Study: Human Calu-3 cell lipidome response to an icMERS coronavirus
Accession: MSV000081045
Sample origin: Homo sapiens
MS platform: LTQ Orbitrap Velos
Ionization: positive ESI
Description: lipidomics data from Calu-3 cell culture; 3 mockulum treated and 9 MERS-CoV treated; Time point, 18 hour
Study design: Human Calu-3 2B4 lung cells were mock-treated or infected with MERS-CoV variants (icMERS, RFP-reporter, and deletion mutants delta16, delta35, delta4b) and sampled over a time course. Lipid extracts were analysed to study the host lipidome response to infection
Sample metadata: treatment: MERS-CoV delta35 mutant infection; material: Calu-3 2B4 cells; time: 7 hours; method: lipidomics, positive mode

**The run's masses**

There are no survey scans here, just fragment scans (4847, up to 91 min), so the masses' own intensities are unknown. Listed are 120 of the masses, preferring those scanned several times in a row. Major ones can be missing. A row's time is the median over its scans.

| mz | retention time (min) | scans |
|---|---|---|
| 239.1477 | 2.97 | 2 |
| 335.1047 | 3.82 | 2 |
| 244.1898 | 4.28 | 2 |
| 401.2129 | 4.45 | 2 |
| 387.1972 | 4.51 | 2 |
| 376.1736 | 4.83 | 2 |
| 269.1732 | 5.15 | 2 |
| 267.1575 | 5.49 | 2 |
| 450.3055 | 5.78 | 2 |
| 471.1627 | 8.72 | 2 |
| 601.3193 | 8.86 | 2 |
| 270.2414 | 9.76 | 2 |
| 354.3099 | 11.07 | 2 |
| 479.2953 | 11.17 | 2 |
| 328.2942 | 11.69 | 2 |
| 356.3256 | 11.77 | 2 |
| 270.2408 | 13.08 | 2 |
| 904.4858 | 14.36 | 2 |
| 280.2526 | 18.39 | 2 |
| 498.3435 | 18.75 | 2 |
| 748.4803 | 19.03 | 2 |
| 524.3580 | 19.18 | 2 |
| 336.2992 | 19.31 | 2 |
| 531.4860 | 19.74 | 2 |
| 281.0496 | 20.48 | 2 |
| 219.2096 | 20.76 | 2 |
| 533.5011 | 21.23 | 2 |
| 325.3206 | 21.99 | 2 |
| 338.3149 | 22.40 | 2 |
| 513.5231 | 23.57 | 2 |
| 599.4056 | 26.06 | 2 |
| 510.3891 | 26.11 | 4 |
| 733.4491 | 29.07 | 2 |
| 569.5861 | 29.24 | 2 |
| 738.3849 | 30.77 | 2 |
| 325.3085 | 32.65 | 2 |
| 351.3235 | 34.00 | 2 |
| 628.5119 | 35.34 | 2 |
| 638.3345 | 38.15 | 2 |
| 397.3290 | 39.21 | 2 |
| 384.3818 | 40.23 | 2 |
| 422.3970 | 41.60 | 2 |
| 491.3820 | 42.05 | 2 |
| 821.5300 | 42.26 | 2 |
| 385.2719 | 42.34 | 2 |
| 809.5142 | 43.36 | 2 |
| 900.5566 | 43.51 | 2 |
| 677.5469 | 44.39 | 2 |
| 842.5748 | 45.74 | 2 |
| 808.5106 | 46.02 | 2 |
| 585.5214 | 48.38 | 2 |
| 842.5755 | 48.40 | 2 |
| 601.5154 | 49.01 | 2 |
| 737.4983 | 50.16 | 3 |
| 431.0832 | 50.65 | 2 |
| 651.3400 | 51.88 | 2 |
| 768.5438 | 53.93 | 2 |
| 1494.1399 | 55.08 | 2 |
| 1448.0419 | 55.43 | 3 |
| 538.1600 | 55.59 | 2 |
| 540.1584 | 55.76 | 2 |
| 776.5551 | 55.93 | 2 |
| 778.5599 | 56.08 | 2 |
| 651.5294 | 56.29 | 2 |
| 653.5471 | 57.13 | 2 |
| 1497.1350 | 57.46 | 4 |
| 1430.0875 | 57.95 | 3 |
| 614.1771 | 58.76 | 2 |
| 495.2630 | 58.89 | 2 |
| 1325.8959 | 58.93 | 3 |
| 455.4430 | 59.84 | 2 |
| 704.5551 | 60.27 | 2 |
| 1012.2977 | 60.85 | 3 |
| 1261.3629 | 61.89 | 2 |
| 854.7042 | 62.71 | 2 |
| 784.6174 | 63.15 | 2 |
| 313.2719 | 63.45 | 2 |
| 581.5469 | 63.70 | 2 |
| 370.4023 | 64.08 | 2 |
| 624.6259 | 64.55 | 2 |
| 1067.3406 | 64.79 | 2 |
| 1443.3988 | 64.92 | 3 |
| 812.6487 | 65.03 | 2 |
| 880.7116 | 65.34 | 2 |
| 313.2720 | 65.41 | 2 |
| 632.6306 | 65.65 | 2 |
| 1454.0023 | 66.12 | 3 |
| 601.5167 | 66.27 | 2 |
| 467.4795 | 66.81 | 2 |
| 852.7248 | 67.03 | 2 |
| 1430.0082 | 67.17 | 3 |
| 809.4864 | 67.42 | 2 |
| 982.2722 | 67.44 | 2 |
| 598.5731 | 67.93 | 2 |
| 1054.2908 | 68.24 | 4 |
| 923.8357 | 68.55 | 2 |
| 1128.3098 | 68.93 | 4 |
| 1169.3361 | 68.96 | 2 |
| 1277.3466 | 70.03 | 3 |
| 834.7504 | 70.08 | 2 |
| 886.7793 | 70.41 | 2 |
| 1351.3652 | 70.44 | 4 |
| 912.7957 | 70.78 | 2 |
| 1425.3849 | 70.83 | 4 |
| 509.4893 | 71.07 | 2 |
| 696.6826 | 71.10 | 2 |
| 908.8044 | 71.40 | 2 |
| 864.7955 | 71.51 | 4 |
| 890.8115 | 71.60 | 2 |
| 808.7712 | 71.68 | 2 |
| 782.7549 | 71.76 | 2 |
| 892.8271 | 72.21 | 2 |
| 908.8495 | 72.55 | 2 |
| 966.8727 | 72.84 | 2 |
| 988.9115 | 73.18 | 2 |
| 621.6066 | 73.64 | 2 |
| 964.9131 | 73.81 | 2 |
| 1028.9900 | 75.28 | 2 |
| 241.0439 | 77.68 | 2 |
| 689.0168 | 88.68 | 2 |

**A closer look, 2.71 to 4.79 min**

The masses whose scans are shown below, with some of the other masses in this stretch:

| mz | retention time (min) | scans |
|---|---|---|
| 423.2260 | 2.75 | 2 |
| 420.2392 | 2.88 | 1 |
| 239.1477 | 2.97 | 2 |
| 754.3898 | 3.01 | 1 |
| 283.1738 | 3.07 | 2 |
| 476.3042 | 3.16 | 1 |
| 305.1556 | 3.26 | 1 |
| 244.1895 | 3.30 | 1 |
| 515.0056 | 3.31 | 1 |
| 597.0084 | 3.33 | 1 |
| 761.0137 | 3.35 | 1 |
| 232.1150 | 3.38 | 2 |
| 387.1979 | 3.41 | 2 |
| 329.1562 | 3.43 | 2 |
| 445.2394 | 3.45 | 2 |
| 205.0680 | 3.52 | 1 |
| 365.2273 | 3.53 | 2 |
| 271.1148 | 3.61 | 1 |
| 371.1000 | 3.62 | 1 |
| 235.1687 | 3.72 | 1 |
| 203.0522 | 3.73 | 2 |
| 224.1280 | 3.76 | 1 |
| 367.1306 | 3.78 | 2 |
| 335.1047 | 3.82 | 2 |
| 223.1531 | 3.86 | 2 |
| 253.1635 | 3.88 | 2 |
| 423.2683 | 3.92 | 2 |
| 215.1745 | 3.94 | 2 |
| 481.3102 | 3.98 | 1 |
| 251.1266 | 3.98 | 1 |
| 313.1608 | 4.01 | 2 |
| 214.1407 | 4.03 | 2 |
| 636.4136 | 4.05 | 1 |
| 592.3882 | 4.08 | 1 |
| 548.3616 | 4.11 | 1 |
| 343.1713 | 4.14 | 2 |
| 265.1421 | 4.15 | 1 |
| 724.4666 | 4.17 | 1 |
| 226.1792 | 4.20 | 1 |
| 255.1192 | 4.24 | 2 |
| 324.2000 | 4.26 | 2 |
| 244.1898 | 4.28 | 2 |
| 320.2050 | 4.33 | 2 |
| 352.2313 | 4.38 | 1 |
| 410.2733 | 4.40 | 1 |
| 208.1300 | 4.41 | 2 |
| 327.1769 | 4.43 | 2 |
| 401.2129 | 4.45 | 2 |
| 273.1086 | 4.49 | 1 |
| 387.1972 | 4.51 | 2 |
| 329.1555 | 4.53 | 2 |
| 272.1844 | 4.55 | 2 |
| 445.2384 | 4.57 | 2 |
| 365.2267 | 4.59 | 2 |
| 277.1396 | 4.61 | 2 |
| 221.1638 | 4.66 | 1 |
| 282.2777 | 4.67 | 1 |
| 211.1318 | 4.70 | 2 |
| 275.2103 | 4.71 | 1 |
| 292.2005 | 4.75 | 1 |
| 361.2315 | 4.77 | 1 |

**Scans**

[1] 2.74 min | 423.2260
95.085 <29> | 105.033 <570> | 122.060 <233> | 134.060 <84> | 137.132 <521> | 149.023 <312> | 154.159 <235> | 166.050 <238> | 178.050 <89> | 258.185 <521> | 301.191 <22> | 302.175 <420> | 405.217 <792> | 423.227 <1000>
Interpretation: Ion C25H31N2O4+, likely [M+H]+ of C25H30N2O4; structure open.
Peak formulas, by exact mass: 423.227: precursor; 405.217: C25H29N2O3+ (loss of H2O); 302.175: C18H24NO3+; 258.185: C17H24NO+; 178.050: C9H8NO3+; 166.050: C8H8NO3+; 154.159: C10H20N+; 149.023: C8H5O3+; 137.132: C10H17+; 134.060: C8H8NO+; 122.060: C7H8NO+; 105.033: C7H5O+

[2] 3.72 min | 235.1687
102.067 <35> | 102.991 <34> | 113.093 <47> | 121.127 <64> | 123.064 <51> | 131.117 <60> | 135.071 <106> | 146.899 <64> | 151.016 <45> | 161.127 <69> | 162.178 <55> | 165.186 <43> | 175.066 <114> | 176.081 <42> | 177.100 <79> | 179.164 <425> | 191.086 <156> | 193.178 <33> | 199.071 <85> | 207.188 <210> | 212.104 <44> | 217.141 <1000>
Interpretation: Tentative composition C15H23O2+. A better scan would help confirm this. Much of the strong signal is not assigned to this ion.

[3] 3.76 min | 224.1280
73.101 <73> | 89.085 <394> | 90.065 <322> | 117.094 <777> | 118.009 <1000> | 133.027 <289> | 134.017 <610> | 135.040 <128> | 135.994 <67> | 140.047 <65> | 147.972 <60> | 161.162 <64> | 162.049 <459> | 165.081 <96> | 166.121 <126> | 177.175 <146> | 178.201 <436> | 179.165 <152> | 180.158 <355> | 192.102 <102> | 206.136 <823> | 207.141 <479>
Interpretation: Tentative composition C12H18NO3+. A better scan would help confirm this. Much of the strong signal is not assigned to this ion.

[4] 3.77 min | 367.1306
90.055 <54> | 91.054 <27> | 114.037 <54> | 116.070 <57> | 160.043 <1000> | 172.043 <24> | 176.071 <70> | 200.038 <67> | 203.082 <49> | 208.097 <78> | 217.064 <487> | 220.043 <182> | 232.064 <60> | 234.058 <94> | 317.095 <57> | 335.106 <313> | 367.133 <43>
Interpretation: Likely COC(=O)C(NC(=O)Cc1ccccc1)C1NC(C(=O)O)C(C)(C)S1 (C17H22N2O5S, [M+H]+). Likely class: Carboxylic acids and derivatives.
Peak formulas, by exact mass: 367.133: precursor; 335.106: C16H19N2O4S+ (loss of CH4O); 317.095: C16H17N2O3S+; 234.058: C12H12NO2S+; 232.064: C9H14NO4S+ from *C(C(=O)OC)C1NC(C(=O)O)C(C)(C)S1; 220.043: C11H10NO2S+; 208.097: C11H14NO3+ from *C(NC(=O)Cc1ccccc1)C(=O)OC; 203.082: C11H11N2O2+; 200.038: C8H10NO3S+; 176.071: C10H10NO2+; 160.043: C6H10NO2S+ from *C1NC(C(=O)O)C(C)(C)S1; 116.070: C5H10NO2+; 114.037: C5H8NS+; 90.055: C3H8NO2+
Chance of each structure for C17H22N2O5S [M+H]+: COC(=O)C(NC(=O)Cc1ccccc1)C1NC(C(=O)O)C(C)(C)S1 72%; other 28%

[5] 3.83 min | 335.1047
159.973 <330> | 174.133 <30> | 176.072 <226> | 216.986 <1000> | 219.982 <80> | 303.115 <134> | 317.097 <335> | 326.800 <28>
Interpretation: Composition C16H19N2O4S+; not identified further. A better scan would help confirm this. Much of the strong signal is not assigned to this ion.

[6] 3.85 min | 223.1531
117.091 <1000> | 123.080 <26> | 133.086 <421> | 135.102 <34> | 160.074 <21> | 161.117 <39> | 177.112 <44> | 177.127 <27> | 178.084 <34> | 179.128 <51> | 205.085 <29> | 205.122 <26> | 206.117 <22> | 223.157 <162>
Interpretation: Tentatively 3,6,9,12-Tetraoxatetradecan-1-ol, CCOCCOCCOCCOCCO (C10H22O5, [M+H]+).
Peak formulas, by exact mass: 179.128: C8H19O4+ (loss of C2H4O); 177.112: C8H17O4+ (loss of C2H6O); 133.086: C6H13O3+ (loss of C4H10O2); 117.091: C6H13O2+
Chance of each structure for C10H22O5 [M+H]+: 3,6,9,12-Tetraoxatetradecan-1-ol, CCOCCOCCOCCOCCO 68%; other 32%

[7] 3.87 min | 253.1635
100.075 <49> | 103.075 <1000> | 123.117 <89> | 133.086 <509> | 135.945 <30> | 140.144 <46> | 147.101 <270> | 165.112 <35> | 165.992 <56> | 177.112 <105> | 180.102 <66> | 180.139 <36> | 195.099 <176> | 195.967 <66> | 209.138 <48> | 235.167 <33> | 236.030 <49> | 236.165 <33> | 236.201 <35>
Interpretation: Tentatively 2,5,8,11,14-Pentaoxahexadecan-16-ol, COCCOCCOCCOCCOCCO (C11H24O6, [M+H]+). Likely class: Organooxygen compounds.
Peak formulas, by exact mass: 209.138: C9H21O5+ (loss of C2H4O); 177.112: C8H17O4+ (loss of C3H8O2); 147.101: C7H15O3+; 133.086: C6H13O3+; 123.117: C9H15+; 103.075: C5H11O2+
Chance of each structure for C11H24O6 [M+H]+: 2,5,8,11,14-Pentaoxahexadecan-16-ol, COCCOCCOCCOCCOCCO 61%; other 39%

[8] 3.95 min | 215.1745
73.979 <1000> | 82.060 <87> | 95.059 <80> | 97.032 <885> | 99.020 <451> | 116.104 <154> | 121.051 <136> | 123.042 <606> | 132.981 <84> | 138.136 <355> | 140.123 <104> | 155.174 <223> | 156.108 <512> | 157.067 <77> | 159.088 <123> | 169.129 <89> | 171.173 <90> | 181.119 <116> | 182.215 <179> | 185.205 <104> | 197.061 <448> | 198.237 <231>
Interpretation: Composition C11H23N2O2+; not identified further. A better scan would help confirm this. Much of the strong signal is not assigned to this ion.

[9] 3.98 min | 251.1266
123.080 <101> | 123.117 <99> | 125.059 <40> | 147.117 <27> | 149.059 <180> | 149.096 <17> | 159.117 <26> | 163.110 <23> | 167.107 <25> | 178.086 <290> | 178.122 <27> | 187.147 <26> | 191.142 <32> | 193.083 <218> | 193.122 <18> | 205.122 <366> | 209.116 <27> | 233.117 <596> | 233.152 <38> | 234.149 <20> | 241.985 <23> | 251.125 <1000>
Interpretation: Losses from the precursor: H2O to 233.117, CH2O2 to 205.122. Small ions: 125.059 C7H9O2+, 123.117 C9H15+, 123.080 C8H11O+.

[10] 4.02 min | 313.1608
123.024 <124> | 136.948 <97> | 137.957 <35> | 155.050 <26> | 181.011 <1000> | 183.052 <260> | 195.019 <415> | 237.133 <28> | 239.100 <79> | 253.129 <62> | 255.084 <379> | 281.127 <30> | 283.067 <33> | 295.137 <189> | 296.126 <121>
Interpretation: Tentative composition C14H26NaO6+. A better scan would help confirm this. Much of the strong signal is not assigned to this ion.

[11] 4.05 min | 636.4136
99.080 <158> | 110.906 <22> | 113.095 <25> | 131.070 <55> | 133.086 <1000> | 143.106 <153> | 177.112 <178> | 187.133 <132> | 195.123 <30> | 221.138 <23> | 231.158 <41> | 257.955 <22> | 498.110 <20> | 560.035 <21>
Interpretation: Tentative composition C28H62NO14+.
Peak formulas, by exact mass: 231.158: C12H23O4+; 187.133: C10H19O3+; 177.112: C8H17O4+; 143.106: C8H15O2+; 133.086: C6H13O3+; 131.070: C6H11O3+; 99.080: C6H11O+
Chance of each structure for C28H58O14 [M+NH4]+: OCCOCCOCCOCCOCCOCCOCCCCOCCOCCOCCOCCOCCOCCO (in silico) 8%; OCCOCCOCCOCCOCCOCCCCOCCOCCOCCOCCOCCOCCOCCO (in silico) 3%; other 89%

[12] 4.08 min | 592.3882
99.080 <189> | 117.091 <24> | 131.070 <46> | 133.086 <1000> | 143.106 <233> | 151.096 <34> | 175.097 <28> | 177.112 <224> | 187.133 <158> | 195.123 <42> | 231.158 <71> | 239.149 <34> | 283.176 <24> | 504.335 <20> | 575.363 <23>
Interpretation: Tentative composition C26H58NO13+.
Peak formulas, by exact mass: 231.158: C12H23O4+; 195.123: C8H19O5+; 187.133: C10H19O3+; 177.112: C8H17O4+; 143.106: C8H15O2+; 133.086: C6H13O3+; 131.070: C6H11O3+; 99.080: C6H11O+
Chance of each structure for C26H54O13 [M+NH4]+: OCCOCCOCCOCCOCCOCCCCOCCOCCOCCOCCOCCOCCO 13%; other 87%

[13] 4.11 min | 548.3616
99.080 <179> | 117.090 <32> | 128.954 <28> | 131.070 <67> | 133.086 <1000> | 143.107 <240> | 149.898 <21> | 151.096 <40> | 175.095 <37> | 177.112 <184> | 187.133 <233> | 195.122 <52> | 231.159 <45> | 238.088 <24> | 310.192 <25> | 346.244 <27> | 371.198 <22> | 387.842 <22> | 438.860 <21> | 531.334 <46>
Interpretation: Ion C24H54NO12+, likely [M+NH4]+ of C24H50O12; structure open. Likely class: Organooxygen compounds.
Peak formulas, by exact mass: 231.159: C12H23O4+; 195.122: C8H19O5+; 187.133: C10H19O3+; 177.112: C8H17O4+; 143.107: C8H15O2+; 133.086: C6H13O3+; 131.070: C6H11O3+; 99.080: C6H11O+

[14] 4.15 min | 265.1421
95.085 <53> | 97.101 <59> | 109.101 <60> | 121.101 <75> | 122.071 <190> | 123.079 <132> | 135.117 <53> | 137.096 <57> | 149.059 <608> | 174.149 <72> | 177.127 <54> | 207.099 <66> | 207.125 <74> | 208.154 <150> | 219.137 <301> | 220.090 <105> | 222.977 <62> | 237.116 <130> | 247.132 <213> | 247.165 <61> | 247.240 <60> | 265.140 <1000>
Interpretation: Losses from the precursor: H2O to 247.132, CH2O2 to 219.137. Small ions: 174.149 C9H20NO2+, 137.096 C9H13O+, 135.117 C10H15+, 122.071 C6H8N3+, 121.101 C9H13+, 109.101 C8H13+, 97.101 C7H13+, 95.085 C7H11+.

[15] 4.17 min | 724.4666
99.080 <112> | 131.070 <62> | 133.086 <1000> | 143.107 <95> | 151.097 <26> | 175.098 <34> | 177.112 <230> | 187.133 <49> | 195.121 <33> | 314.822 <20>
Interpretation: Tentative composition C32H70NO16+.
Peak formulas, by exact mass: 187.133: C10H19O3+; 177.112: C8H17O4+; 143.107: C8H15O2+; 133.086: C6H13O3+; 131.070: C6H11O3+; 99.080: C6H11O+
Chance of each structure for C32H66O16 [M+NH4]+: OCCOCCOCCOCCOCCOCCOCCOCCCCOCCOCCOCCOCCOCCOCCOCCO (in silico) 16%; other 84%

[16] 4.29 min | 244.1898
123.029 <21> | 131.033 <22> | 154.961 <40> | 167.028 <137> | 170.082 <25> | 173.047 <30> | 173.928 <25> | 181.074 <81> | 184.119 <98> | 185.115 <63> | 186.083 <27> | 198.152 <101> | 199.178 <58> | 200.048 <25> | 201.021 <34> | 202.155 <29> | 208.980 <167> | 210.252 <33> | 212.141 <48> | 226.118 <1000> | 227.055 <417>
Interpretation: Tentative composition C13H26NO3+. A better scan would help confirm this. Much of the strong signal is not assigned to this ion.

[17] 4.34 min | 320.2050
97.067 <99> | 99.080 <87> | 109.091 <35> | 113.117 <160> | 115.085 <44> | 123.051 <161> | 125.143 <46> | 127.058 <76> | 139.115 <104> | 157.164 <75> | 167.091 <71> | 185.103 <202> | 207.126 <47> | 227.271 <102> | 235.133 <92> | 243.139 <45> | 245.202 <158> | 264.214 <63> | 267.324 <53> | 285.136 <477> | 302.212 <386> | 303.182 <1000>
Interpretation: Tentative composition C15H30NO6+. A better scan would help confirm this. Much of the strong signal is not assigned to this ion.

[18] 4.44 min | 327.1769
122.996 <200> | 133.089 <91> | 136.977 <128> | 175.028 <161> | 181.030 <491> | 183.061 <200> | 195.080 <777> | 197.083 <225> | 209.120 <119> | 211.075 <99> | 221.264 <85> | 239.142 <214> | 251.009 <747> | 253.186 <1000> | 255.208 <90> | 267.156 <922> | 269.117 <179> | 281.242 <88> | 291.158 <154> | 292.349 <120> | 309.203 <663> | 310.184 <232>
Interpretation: Losses from the precursor: 2 H2O to 291.158, C2H4O2 to 267.156.

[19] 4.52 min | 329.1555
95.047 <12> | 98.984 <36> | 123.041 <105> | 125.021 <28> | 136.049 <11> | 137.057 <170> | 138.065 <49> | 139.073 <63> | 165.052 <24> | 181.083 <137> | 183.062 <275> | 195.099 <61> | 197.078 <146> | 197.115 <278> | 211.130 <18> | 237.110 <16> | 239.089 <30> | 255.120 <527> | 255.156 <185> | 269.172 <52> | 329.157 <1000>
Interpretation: Losses from the precursor: C2H2O3 to 255.156, C5H8O4 to 197.115. Formula candidates: C14H26NaO7+ 0.19.

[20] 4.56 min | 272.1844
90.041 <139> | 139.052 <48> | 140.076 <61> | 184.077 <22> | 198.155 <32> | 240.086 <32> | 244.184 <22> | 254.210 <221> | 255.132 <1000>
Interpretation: Tentative composition C14H26NO4+. A better scan would help confirm this. Much of the strong signal is not assigned to this ion.

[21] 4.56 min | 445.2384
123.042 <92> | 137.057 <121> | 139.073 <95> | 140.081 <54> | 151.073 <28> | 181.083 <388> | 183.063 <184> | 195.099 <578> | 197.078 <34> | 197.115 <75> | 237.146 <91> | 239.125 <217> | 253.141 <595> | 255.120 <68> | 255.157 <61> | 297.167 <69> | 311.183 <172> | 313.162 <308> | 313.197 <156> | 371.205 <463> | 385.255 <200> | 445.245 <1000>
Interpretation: Losses from the precursor: C5H8O4 to 313.197. Formula candidates: C20H38NaO9+ 0.30.

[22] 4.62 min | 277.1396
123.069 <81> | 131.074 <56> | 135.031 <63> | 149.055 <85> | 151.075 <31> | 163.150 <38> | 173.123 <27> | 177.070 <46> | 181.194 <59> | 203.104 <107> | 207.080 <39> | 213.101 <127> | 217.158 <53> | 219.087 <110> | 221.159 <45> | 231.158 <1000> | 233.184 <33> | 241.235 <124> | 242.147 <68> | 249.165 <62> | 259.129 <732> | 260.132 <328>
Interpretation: Tentative composition C14H22NaO4+. A better scan would help confirm this. Much of the strong signal is not assigned to this ion.

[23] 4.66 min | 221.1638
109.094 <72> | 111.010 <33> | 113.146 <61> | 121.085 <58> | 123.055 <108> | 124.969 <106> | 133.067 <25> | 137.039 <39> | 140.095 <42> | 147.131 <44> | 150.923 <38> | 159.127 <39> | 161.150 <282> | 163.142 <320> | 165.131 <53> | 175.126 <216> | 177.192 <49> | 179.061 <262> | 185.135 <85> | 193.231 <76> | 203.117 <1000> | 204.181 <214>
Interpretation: Tentative composition C13H21N2O+. A better scan would help confirm this. Much of the strong signal is not assigned to this ion.

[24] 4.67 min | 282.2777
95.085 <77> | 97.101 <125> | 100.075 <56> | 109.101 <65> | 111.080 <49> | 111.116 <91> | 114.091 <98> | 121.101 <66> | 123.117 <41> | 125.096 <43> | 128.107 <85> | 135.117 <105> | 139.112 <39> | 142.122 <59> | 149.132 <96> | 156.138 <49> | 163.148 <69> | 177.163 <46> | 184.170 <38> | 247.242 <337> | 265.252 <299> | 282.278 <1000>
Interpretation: A weak lead: FA 18:1 amide, C18H35NO, [M+H]+.
Peak formulas, by exact mass: 282.278: precursor; 265.252: C18H33O+ (loss of NH3); 247.242: C18H31+ (loss of H2O + NH3); 184.170: C11H22NO+ (loss of C7H14); 156.138: C9H18NO+; 149.132: C11H17+; 142.122: C8H16NO+; 139.112: C9H15O+; 135.117: C10H15+; 128.107: C7H14NO+; 125.096: C8H13O+; 123.117: C9H15+; 121.101: C9H13+; 114.091: C6H12NO+; 111.116: C8H15+; 111.080: C7H11O+; 109.101: C8H13+; 100.075: C5H10NO+; 97.101: C7H13+; 95.085: C7H11+

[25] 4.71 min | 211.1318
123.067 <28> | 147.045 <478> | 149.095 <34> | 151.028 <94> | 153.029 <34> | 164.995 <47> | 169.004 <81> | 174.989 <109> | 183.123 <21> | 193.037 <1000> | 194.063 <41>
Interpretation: Composition C12H19O3+; not identified further. A better scan would help confirm this. Much of the strong signal is not assigned to this ion.

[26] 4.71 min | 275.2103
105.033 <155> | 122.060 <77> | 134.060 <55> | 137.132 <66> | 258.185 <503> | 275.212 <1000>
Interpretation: Ion C17H27N2O+, likely [M+H]+ of C17H26N2O; structure open. Likely class: Benzene and substituted derivatives.
Peak formulas, by exact mass: 275.212: precursor; 258.185: C17H24NO+ (loss of NH3); 137.132: C10H17+; 134.060: C8H8NO+; 122.060: C7H8NO+; 105.033: C7H5O+
Chance of each structure for C17H26N2O [M+H]+: CC1(C)CC(N)CC(C)(CNC(=O)c2ccccc2)C1 12%; CC1(C)CC(CNC(=O)c2ccccc2)CC(C)(C)N1 (in silico) 4%; other 84%

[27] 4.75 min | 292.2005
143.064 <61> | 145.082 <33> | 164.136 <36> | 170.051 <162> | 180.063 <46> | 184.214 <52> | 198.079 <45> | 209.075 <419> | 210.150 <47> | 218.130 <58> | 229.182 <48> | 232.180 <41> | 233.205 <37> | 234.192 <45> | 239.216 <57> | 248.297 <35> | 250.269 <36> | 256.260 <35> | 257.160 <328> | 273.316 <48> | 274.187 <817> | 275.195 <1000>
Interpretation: Tentative composition C16H26N3O2+. Much of the strong signal is not assigned to this ion.

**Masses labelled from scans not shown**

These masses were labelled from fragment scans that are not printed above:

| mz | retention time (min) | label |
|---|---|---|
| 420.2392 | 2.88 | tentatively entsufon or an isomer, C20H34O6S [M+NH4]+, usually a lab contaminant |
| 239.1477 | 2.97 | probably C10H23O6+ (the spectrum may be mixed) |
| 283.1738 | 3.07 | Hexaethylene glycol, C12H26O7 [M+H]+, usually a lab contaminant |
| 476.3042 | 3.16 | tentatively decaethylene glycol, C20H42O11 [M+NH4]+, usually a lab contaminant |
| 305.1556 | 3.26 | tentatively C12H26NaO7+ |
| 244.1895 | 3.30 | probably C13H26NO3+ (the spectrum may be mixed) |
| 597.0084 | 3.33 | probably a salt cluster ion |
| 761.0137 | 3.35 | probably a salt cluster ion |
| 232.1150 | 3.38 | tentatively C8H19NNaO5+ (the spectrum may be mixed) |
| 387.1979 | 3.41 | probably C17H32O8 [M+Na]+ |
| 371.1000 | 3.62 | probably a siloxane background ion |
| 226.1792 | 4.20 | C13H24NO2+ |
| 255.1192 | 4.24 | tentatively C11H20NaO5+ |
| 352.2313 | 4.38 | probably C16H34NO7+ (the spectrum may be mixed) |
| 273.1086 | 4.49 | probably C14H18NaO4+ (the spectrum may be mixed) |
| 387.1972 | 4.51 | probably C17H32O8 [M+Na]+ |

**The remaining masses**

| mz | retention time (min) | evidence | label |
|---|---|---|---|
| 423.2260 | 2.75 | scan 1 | probably C25H30N2O4 [M+H]+ |
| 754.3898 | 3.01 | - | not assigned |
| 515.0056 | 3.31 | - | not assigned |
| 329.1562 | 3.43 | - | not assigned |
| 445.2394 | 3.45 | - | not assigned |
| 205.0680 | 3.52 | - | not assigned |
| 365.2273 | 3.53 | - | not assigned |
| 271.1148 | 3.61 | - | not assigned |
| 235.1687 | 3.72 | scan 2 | tentatively C15H23O2+ (the spectrum may be mixed) |
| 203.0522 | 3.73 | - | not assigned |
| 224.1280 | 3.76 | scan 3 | tentatively C12H18NO3+ (the spectrum may be mixed) |
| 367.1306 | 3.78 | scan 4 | likely COC(=O)C(NC(=O)Cc1ccccc1)C1NC(C(=O)O)C(C)(C)S1, C17H22N2O5S [M+H]+ |
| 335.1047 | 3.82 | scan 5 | probably C16H19N2O4S+ (the spectrum may be mixed) |
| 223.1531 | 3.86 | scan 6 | tentatively 3,6,9,12-Tetraoxatetradecan-1-ol, C10H22O5 [M+H]+, usually a lab contaminant |
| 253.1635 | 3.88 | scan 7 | tentatively 2,5,8,11,14-Pentaoxahexadecan-16-ol, C11H24O6 [M+H]+, usually a lab contaminant |
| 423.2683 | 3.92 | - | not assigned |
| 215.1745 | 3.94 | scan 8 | probably C11H23N2O2+ (the spectrum may be mixed) |
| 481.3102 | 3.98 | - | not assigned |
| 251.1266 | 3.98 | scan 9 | not assigned |
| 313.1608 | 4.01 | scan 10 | tentatively C14H26NaO6+ (the spectrum may be mixed) |
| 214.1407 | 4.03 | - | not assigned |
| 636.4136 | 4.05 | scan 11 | tentatively C28H62NO14+ |
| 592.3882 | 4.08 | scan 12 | tentatively C26H58NO13+ |
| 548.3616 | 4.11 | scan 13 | probably C24H50O12 [M+NH4]+ |
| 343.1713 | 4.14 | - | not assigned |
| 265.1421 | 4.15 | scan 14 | not assigned |
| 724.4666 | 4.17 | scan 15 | tentatively C32H70NO16+ |
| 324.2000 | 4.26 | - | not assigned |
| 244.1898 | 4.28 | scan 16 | tentatively C13H26NO3+ (the spectrum may be mixed) |
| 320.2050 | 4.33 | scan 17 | tentatively C15H30NO6+ (the spectrum may be mixed) |
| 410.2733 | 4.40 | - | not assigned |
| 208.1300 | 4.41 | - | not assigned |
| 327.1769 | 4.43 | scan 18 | not assigned |
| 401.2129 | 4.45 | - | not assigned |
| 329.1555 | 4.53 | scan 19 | not assigned |
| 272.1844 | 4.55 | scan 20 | tentatively C14H26NO4+ (the spectrum may be mixed) |
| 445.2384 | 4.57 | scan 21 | not assigned |
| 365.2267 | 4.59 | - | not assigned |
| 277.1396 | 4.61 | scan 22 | tentatively C14H22NaO4+ (the spectrum may be mixed) |
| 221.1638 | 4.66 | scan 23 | tentatively C13H21N2O+ (the spectrum may be mixed) |
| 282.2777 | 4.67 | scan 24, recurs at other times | tentatively FA 18:1 amide, C18H35NO [M+H]+, usually a lab contaminant (perhaps background, or a peak's tail) |
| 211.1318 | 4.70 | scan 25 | probably C12H19O3+ (the spectrum may be mixed) |
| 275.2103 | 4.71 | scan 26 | probably C17H26N2O [M+H]+ |
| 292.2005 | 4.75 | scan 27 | tentatively C16H26N3O2+ (the spectrum may be mixed) |
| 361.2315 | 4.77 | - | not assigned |